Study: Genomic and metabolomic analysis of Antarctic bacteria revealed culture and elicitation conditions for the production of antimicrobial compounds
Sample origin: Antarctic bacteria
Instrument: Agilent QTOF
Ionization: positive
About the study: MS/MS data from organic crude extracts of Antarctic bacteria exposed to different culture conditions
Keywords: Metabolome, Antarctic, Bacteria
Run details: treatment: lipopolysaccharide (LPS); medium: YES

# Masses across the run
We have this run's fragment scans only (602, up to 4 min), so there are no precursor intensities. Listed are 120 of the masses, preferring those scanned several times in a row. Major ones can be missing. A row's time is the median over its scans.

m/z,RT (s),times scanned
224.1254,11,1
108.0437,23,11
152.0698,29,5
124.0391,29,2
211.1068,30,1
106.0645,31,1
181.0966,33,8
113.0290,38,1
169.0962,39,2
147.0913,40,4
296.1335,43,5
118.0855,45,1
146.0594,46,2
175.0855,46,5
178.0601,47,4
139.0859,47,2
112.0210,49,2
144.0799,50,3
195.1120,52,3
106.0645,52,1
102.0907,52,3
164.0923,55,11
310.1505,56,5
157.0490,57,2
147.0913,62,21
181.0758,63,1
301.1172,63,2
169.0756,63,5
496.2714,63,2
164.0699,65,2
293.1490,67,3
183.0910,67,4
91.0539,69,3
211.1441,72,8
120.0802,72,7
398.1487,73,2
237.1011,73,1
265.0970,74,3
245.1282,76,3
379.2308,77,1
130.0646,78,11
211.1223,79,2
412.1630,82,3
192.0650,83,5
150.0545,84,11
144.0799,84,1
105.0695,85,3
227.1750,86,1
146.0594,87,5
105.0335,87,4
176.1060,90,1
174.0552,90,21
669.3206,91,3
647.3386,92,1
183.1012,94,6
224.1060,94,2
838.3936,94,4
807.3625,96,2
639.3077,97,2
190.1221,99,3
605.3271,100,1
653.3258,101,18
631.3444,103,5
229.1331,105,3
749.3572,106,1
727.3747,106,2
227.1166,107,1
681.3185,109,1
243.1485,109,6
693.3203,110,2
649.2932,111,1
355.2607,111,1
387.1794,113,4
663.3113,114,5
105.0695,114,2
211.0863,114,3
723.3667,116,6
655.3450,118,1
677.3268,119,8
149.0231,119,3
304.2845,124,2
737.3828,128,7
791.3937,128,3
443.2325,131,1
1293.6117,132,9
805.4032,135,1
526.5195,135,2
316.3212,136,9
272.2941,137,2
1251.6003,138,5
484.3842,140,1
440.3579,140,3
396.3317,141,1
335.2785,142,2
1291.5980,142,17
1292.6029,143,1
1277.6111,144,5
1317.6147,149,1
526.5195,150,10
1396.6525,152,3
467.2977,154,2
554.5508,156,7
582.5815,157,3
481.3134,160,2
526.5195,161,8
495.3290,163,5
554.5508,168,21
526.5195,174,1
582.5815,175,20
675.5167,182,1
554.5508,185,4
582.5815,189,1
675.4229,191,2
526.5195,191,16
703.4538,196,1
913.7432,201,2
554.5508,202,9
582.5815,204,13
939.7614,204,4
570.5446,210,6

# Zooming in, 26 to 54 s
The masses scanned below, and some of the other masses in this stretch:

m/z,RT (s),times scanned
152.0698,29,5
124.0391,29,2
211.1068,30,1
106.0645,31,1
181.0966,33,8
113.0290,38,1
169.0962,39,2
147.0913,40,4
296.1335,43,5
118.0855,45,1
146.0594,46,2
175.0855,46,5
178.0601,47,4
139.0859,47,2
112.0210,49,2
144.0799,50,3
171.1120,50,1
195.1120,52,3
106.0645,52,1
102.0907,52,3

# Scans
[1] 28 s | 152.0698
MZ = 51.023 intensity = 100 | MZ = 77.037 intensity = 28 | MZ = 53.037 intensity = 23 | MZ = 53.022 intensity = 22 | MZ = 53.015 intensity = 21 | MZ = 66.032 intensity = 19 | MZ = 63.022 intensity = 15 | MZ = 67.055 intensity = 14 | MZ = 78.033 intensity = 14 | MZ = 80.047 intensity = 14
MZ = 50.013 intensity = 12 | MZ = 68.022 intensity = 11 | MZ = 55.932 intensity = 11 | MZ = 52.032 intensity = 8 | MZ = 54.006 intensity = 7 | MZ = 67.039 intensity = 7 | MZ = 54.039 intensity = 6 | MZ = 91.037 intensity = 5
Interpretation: Ion C8H10NO2+, likely [M+H]+ of C8H9NO2; structure open. (p = 0.90).
Peak assignments: 78.033 C5H4N+ (loss of C3H6O2); 67.055 C5H7+ (loss of C3H3NO2); 66.032 C4H4N+ (loss of C4H6O2); 63.022 C5H3+ (loss of C3H7NO2); 51.023 C4H3+

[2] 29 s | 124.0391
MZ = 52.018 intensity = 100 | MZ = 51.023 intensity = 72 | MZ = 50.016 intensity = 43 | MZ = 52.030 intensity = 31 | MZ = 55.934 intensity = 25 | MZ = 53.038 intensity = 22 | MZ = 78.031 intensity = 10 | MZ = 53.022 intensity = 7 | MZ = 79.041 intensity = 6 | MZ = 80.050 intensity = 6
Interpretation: nicotinic acid, C6H5NO2, [M+H]+, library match (level 2). SMILES O=C(O)c1cccnc1. Compound class: Pyridines and derivatives.
Peak assignments: 53.038 C4H5+ (loss of C2HNO2); 52.018 C3H2N+ (loss of C3H4O2); 51.023 C4H3+ (loss of C2H3NO2)

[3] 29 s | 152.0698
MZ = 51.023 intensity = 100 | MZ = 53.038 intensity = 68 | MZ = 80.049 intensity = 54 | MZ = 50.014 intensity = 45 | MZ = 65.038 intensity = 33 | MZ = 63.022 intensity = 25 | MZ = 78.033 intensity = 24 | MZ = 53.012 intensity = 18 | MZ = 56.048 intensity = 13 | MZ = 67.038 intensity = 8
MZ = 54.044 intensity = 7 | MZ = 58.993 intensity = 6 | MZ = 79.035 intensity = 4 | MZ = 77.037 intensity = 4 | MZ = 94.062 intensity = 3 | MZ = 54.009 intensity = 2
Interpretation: Ion formula C8H10NO2+; adduct and structure open. (p = 1.00).
Peak assignments: 80.049 C5H6N+ (loss of C3H4O2); 78.033 C5H4N+ (loss of C3H6O2); 65.038 C5H5+ (loss of C3H5NO2); 63.022 C5H3+ (loss of C3H7NO2); 56.048 C3H6N+ (loss of C5H4O2); 53.038 C4H5+ (loss of C4H5NO2); 51.023 C4H3+

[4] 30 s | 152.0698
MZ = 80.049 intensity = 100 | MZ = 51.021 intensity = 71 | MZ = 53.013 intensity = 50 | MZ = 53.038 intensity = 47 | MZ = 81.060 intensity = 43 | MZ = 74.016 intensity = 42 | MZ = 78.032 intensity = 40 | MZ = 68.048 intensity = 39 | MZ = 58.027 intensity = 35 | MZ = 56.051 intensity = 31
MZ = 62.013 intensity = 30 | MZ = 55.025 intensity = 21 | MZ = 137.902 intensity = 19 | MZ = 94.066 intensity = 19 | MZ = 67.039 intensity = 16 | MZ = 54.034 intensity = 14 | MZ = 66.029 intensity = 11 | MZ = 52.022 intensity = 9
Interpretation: Ion C8H10NO2+, likely [M+H]+ of C8H9NO2; structure open. (p = 0.77).
Peak assignments: 94.066 C6H8N+ (loss of C2H2O2); 80.049 C5H6N+ (loss of C3H4O2); 68.048 C4H6N+ (loss of C4H4O2); 58.027 C2H4NO+ (loss of C6H6O); 54.034 C3H4N+ (loss of C5H6O2); 53.038 C4H5+ (loss of C4H5NO2); 51.021 C4H3+

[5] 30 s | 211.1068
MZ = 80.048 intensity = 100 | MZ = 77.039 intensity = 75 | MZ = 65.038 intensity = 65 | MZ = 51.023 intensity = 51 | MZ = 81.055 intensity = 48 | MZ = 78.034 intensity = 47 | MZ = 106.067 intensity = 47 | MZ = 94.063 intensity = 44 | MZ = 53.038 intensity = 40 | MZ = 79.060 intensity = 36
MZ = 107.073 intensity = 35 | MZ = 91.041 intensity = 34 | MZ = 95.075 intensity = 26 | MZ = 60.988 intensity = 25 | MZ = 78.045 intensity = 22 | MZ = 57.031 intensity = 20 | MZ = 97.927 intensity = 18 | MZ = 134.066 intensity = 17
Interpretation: Best ion formula, uncertain: C10H15N2O3+. (p = 0.68).
Peak assignments: 80.048 C5H6N+; 78.034 C5H4N+; 77.039 C6H5+; 65.038 C5H5+; 53.038 C4H5+; 51.023 C4H3+

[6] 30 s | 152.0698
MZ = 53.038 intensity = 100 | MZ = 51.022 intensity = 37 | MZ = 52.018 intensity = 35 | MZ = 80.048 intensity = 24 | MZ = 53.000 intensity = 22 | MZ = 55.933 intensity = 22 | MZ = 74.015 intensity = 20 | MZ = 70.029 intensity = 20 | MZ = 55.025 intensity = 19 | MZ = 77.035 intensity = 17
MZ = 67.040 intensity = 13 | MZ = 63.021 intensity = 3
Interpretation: Ion C8H10NO2+, likely [M+H]+ of C8H9NO2; structure open. (p = 0.97).
Peak assignments: 80.048 C5H6N+ (loss of C3H4O2); 70.029 C3H4NO+ (loss of C5H6O); 53.038 C4H5+ (loss of C4H5NO2); 52.018 C3H2N+; 51.022 C4H3+

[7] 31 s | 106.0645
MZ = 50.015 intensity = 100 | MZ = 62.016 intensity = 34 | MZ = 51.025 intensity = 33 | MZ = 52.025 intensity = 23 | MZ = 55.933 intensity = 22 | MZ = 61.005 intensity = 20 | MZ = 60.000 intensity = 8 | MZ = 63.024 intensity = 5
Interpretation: Best ion formula, uncertain: C7H8N+. (p = 0.85).
Peak assignments: 63.024 C5H3+ (loss of C2H5N)

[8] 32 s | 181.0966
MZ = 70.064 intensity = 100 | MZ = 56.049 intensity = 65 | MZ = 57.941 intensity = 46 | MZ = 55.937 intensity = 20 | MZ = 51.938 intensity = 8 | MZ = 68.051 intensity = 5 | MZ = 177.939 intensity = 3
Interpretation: Ion formula C9H13N2O2+; adduct and structure open. (p = 0.99).
Peak assignments: 70.064 C4H8N+; 68.051 C4H6N+; 56.049 C3H6N+

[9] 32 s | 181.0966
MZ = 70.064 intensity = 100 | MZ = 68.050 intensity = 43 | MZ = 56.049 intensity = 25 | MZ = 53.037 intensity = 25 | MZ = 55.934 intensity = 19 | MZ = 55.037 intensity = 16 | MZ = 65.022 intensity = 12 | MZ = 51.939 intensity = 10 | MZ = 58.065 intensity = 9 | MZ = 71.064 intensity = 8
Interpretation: Ion formula C9H13N2O2+; adduct and structure open. (p = 0.99).
Peak assignments: 70.064 C4H8N+; 68.050 C4H6N+; 58.065 C3H8N+; 56.049 C3H6N+; 53.037 C4H5+

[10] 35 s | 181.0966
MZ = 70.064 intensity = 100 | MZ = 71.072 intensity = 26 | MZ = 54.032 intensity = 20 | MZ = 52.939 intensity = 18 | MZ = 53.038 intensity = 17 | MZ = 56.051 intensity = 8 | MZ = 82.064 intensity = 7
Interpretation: Ion formula C9H13N2O2+; adduct and structure open. This scan alone may not settle the call. (p = 0.97).
Peak assignments: 82.064 C5H8N+ (loss of C4H5NO2); 70.064 C4H8N+; 53.038 C4H5+

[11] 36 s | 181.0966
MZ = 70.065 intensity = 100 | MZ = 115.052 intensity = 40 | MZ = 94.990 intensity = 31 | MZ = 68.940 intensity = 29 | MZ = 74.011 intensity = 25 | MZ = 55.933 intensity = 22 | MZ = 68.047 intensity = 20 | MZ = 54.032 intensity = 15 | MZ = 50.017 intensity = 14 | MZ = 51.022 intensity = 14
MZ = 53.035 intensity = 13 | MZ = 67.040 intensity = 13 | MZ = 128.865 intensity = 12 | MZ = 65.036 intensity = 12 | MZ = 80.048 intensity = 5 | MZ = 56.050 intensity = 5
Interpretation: Ion formula C9H13N2O2+; adduct and structure open. This scan alone may not settle the call.

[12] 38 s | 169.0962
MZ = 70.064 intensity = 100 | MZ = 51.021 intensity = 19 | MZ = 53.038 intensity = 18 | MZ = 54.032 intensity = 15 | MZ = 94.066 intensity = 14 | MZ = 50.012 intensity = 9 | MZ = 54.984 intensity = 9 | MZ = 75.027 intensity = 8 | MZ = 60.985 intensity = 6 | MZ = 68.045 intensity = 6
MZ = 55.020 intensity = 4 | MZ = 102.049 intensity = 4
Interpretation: Ion C8H13N2O2+, likely [M+H]+ of C8H12N2O2; structure open. This scan alone may not settle the call. (p = 0.90).
Structure candidates for C8H14N2O3 [M+H-H2O]+, most likely first: Alanyl-proline, CC(N)C(=O)N1CCCC1C(=O)O: 0.17; not listed: 0.83
Peak assignments: 94.066 C6H8N+ (loss of C2H5NO2); 70.064 C4H8N+ (loss of C4H5NO2); 54.032 C3H4N+; 53.038 C4H5+

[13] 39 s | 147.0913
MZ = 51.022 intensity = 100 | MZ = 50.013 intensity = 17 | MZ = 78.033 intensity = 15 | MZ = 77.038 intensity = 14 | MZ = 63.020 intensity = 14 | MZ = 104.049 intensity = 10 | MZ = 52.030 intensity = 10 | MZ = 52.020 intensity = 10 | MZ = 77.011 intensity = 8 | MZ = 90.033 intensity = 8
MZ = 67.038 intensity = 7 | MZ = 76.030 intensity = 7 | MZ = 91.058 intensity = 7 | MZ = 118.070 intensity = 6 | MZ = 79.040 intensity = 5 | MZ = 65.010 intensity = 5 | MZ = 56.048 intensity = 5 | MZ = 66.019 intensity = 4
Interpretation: [M+H]+ of C9H10N2; best candidate, uncertain: Dimethylbenzimidazole, Cc1cc2nc[nH]c2cc1C. (p = 0.50).
Structure candidates for C9H10N2 [M+H]+, most likely first: Dimethylbenzimidazole, Cc1cc2nc[nH]c2cc1C: 0.50; 1,3-Dimethylpyrrolo[1,2-a]pyrazine, Cc1cn2cccc2c(C)n1: 0.06; 3,4-Dimethylpyrrolo[1,2-a]pyrazine, Cc1ncc2cccn2c1C: 0.05; not listed: 0.39
Peak assignments: 104.049 C7H6N+ (loss of C2H5N); 90.033 C6H4N+ (loss of C3H7N); 78.033 C5H4N+ (loss of C4H7N); 77.038 C6H5+ (loss of C3H6N2); 56.048 C3H6N+ (loss of C6H5N); 51.022 C4H3+ (loss of C5H8N2)

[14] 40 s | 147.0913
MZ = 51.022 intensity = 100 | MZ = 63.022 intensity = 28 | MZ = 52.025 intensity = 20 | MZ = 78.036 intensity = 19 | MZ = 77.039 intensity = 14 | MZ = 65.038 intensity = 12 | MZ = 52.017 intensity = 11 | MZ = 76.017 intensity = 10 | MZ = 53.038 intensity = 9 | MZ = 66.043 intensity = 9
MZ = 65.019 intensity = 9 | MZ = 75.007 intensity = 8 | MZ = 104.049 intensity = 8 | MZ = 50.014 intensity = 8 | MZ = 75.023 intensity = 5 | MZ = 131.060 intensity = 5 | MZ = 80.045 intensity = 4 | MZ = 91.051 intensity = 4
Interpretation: [M+H]+ of C9H10N2; best candidate, uncertain: Dimethylbenzimidazole, Cc1cc2nc[nH]c2cc1C. (p = 0.51).
Structure candidates for C9H10N2 [M+H]+, most likely first: Dimethylbenzimidazole, Cc1cc2nc[nH]c2cc1C: 0.51; 1,3-Dimethylpyrrolo[1,2-a]pyrazine, Cc1cn2cccc2c(C)n1: 0.06; 3,4-Dimethylpyrrolo[1,2-a]pyrazine, Cc1ncc2cccn2c1C: 0.05; not listed: 0.38
Peak assignments: 131.060 C8H7N2+ (loss of CH4); 104.049 C7H6N+ (loss of C2H5N); 77.039 C6H5+ (loss of C3H6N2); 65.038 C5H5+ (loss of C4H6N2); 63.022 C5H3+ (loss of C4H8N2); 53.038 C4H5+ (loss of C5H6N2); 52.017 C3H2N+ (loss of C6H9N); 51.022 C4H3+ (loss of C5H8N2)

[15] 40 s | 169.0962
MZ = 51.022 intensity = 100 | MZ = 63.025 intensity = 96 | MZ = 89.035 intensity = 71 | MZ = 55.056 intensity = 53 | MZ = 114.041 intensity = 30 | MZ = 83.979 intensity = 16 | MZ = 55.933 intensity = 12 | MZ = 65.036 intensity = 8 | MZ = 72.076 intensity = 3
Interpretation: Best ion formula, uncertain: C8H13N2O2+. (p = 0.59).
Structure candidates for C8H12N2O2 [M+H]+, most likely first: 4-amino-6-(2-aminoethyl)benzene-1,3-diol, NCCc1cc(N)c(O)cc1O: 0.16; O-[[3-(aminooxymethyl)phenyl]methyl]hydroxylamine, NOCc1cccc(CON)c1: 0.04; not listed: 0.80
Peak assignments: 89.035 C2H5N2O2+ (loss of C6H8); 51.022 C4H3+

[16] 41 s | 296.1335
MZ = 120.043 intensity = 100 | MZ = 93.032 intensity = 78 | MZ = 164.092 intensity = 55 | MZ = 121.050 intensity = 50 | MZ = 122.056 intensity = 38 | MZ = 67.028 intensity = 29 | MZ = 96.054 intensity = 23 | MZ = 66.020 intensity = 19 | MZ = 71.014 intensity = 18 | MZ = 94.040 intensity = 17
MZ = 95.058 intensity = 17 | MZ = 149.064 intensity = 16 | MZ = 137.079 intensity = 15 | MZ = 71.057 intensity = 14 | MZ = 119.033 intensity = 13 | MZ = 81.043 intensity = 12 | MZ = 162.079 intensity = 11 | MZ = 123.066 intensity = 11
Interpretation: Likely N6,N6-Dimethyladenosine, CN(C)c1ncnc2c1ncn2C1OC(CO)C(O)C1O (C12H17N5O4, [M+H]+). (p = 0.75).
Structure candidates for C12H17N5O4 [M+H]+, most likely first: N6,N6-Dimethyladenosine, CN(C)c1ncnc2c1ncn2C1OC(CO)C(O)C1O: 0.75; not listed: 0.25
Peak assignments: 164.092 C7H10N5+ (*n1cnc2c(N(C)C)ncnc21); 94.040 C4H4N3+; 81.043 C4H5N2+; 67.028 C3H3N2+

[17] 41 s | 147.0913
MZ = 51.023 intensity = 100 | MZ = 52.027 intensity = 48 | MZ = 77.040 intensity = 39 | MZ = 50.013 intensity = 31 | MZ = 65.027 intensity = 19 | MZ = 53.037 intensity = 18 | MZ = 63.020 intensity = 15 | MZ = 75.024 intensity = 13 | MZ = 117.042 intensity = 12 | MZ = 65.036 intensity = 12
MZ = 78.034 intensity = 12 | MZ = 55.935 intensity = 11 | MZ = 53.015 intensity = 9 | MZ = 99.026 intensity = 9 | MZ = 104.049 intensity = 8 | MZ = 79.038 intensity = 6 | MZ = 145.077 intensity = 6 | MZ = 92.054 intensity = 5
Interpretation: Ion C9H11N2+, likely [M+H]+ of C9H10N2; structure open. This scan alone may not settle the call. (p = 0.92).
Structure candidates for C9H10N2 [M+H]+, most likely first: Dimethylbenzimidazole, Cc1cc2nc[nH]c2cc1C: 0.26; 4,5-dimethyl-1H-benzimidazole, Cc1ccc2[nH]cnc2c1C: 0.05; 2,6-dimethyl-1H-benzimidazole, Cc1ccc2nc(C)[nH]c2c1: 0.04; not listed: 0.65
Peak assignments: 104.049 C7H6N+ (loss of C2H5N); 78.034 C5H4N+ (loss of C4H7N); 53.037 C4H5+ (loss of C5H6N2); 51.023 C4H3+ (loss of C5H8N2)

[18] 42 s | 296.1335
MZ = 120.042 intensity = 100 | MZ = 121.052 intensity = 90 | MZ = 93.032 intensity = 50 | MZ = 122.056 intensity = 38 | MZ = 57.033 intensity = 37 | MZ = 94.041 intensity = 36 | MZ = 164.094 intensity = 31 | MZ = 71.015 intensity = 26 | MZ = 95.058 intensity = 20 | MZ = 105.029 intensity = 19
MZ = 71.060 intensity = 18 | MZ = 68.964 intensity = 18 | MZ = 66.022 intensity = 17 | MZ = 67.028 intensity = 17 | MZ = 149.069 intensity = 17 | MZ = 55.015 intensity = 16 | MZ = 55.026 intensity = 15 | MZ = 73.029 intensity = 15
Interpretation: Likely N6,N6-Dimethyladenosine, CN(C)c1ncnc2c1ncn2C1OC(CO)C(O)C1O (C12H17N5O4, [M+H]+). (p = 0.74).
Structure candidates for C12H17N5O4 [M+H]+, most likely first: N6,N6-Dimethyladenosine, CN(C)c1ncnc2c1ncn2C1OC(CO)C(O)C1O: 0.74; not listed: 0.26
Peak assignments: 105.029 C2H5N2O3+; 95.058 C5H7N2+; 73.029 C3H5O2+; 71.060 C3H7N2+; 67.028 C3H3N2+; 57.033 C3H5O+

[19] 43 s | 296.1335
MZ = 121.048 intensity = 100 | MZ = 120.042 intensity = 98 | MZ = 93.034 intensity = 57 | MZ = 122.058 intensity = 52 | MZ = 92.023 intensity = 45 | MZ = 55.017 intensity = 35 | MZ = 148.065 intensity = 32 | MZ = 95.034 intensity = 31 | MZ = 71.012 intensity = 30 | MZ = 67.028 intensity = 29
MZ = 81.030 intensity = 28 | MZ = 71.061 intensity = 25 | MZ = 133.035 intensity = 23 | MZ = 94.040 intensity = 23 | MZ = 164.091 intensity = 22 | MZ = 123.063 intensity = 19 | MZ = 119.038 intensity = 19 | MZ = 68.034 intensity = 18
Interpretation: Likely N6,N6-Dimethyladenosine, CN(C)c1ncnc2c1ncn2C1OC(CO)C(O)C1O (C12H17N5O4, [M+H]+). (p = 0.74).
Structure candidates for C12H17N5O4 [M+H]+, most likely first: N6,N6-Dimethyladenosine, CN(C)c1ncnc2c1ncn2C1OC(CO)C(O)C1O: 0.74; not listed: 0.26
Peak assignments: 164.091 C6H14NO4+; 121.048 C4H9O4+; 94.040 C4H4N3+; 93.034 C6H5O+; 92.023 C4H2N3+; 71.061 C3H7N2+; 71.012 C3H3O2+; 67.028 C3H3N2+; 55.017 C3H3O+

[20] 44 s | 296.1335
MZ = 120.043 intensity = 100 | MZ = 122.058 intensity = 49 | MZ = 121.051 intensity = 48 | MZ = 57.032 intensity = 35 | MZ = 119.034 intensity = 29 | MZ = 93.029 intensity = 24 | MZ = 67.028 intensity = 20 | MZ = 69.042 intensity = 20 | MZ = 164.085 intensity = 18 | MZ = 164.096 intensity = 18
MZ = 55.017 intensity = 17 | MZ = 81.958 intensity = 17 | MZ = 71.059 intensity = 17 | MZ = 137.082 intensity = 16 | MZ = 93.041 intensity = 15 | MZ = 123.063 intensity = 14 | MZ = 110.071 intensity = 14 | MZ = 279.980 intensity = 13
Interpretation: Likely N6,N6-Dimethyladenosine, CN(C)c1ncnc2c1ncn2C1OC(CO)C(O)C1O (C12H17N5O4, [M+H]+). (p = 0.80).
Structure candidates for C12H17N5O4 [M+H]+, most likely first: N6,N6-Dimethyladenosine, CN(C)c1ncnc2c1ncn2C1OC(CO)C(O)C1O: 0.80; not listed: 0.20
Peak assignments: 137.082 C6H9N4+; 110.071 C5H8N3+; 71.059 C3H7N2+; 67.028 C3H3N2+; 55.017 C3H3O+

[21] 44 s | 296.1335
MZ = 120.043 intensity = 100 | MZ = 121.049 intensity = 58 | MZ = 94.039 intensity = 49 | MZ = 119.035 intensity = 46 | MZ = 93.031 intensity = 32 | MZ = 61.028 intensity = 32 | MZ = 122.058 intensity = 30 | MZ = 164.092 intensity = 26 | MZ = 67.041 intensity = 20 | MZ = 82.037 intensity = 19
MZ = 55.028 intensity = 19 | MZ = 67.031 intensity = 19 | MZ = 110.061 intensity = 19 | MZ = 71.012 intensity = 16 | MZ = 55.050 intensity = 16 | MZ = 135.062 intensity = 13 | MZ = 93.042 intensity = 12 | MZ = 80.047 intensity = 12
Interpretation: Likely N6,N6-Dimethyladenosine, CN(C)c1ncnc2c1ncn2C1OC(CO)C(O)C1O (C12H17N5O4, [M+H]+). (p = 0.80).
Structure candidates for C12H17N5O4 [M+H]+, most likely first: N6,N6-Dimethyladenosine, CN(C)c1ncnc2c1ncn2C1OC(CO)C(O)C1O: 0.80; not listed: 0.20
Peak assignments: 119.035 C5H3N4+; 110.061 C6H8NO+; 94.039 C4H4N3+; 71.012 C3H3O2+; 61.028 C2H5O2+; 55.028 C2H3N2+

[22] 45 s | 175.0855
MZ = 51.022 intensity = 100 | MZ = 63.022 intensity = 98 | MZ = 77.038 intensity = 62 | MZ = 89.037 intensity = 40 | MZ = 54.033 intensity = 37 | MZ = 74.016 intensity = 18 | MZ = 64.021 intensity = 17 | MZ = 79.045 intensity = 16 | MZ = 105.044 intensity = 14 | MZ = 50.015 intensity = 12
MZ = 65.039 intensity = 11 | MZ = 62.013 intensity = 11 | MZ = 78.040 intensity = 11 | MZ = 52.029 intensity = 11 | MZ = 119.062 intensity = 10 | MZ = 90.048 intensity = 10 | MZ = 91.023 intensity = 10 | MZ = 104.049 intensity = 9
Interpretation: Ion C10H11N2O+, likely [M+H]+ of C10H10N2O; structure open. This scan alone may not settle the call. (p = 0.83).
Peak assignments: 105.044 C6H5N2+ (loss of C4H6O); 104.049 C7H6N+ (loss of C3H5NO); 89.037 C7H5+ (loss of C3H6N2O); 77.038 C6H5+ (loss of C4H6N2O); 65.039 C5H5+; 63.022 C5H3+; 54.033 C3H4N+; 51.022 C4H3+

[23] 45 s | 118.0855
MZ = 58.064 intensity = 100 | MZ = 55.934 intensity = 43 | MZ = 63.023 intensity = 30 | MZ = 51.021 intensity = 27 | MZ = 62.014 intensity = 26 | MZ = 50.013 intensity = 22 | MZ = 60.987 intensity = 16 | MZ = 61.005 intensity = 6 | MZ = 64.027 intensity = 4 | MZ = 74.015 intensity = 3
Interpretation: Best ion formula, uncertain: C5H12NO2+.

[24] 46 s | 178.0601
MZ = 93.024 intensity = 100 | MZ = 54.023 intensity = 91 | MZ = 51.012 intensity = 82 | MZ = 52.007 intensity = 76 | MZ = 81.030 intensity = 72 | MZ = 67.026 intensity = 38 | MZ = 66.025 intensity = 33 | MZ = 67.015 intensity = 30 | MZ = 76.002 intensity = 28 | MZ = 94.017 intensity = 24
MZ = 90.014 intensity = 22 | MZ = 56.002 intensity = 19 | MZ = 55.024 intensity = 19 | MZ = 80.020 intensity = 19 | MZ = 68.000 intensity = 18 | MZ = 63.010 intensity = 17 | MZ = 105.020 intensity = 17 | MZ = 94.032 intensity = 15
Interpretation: Best ion formula, uncertain: C8H8N3O2+. This scan alone may not settle the call. Some main peaks are unassigned, so the spectrum may be mixed.

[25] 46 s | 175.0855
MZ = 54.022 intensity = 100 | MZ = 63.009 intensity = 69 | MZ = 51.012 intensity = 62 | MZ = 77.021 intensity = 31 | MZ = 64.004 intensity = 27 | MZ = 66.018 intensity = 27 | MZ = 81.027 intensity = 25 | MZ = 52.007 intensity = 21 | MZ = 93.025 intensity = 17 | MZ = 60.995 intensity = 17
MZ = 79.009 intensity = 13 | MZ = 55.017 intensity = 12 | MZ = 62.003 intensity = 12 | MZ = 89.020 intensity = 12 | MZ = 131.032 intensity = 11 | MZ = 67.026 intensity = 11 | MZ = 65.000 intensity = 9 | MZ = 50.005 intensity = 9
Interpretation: Ion C10H11N2O+, likely [M+H]+ of C10H10N2O; structure open. This scan alone may not settle the call. (p = 0.83).
Peak assignments: 65.000 C4HO+; 62.003 C4N+; 55.017 C3H3O+

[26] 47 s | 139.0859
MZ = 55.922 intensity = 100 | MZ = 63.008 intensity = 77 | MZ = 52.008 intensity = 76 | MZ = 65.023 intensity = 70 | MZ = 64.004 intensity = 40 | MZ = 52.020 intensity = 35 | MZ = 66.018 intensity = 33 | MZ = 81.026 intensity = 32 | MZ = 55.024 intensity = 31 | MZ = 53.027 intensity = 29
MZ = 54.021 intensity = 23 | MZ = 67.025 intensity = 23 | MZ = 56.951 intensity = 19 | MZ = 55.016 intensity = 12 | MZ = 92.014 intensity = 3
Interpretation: Best ion formula, uncertain: C7H11N2O+. This scan alone may not settle the call. Some main peaks are unassigned, so the spectrum may be mixed.

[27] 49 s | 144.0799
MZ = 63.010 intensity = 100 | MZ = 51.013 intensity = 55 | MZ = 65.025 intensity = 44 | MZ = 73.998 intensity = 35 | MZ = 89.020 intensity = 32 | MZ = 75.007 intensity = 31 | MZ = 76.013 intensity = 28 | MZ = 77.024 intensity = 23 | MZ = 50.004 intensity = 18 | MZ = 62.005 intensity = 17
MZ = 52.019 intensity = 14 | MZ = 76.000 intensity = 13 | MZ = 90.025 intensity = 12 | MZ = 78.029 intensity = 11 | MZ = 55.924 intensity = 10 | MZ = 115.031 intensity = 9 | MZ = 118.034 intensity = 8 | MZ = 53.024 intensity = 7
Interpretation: Ion formula C10H10N+; adduct and structure open. This scan alone may not settle the call. Some main peaks are unassigned, so the spectrum may be mixed.

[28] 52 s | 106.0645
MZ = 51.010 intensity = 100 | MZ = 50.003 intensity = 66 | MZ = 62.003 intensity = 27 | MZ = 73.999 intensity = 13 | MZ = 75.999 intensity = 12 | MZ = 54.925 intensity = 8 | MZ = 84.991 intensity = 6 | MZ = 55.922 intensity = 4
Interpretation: Ion C7H8N+, likely [M+H]+ of C7H7N; structure open. This scan alone may not settle the call. (p = 0.79).
Peak assignments: 62.003 C4N+ (loss of C3H8); 50.003 C3N+ (loss of C4H8)

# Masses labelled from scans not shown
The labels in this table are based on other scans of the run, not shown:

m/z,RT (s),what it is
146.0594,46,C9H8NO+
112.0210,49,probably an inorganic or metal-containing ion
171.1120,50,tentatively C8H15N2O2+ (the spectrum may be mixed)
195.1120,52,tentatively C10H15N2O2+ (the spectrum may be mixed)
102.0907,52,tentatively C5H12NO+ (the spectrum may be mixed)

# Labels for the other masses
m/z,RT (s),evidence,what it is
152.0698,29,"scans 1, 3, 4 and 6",probably C8H9NO2 [M+H]+
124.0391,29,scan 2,"putatively nicotinic acid, C6H5NO2 [M+H]+"
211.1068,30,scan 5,tentatively C10H15N2O3+
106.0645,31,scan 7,tentatively C7H8N+
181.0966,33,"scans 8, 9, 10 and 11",C9H13N2O2+
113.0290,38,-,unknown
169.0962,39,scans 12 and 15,probably C8H12N2O2 [M+H]+
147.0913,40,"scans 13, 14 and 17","tentatively Dimethylbenzimidazole, C9H10N2 [M+H]+"
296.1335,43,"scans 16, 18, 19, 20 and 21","likely N6,N6-Dimethyladenosine, C12H17N5O4 [M+H]+"
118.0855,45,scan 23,tentatively C5H12NO2+
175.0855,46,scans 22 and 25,probably C10H10N2O [M+H]+
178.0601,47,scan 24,tentatively C8H8N3O2+ (the spectrum may be mixed)
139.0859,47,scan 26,tentatively C7H11N2O+ (the spectrum may be mixed)
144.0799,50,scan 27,probably C10H10N+ (the spectrum may be mixed)
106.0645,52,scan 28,probably C7H7N [M+H]+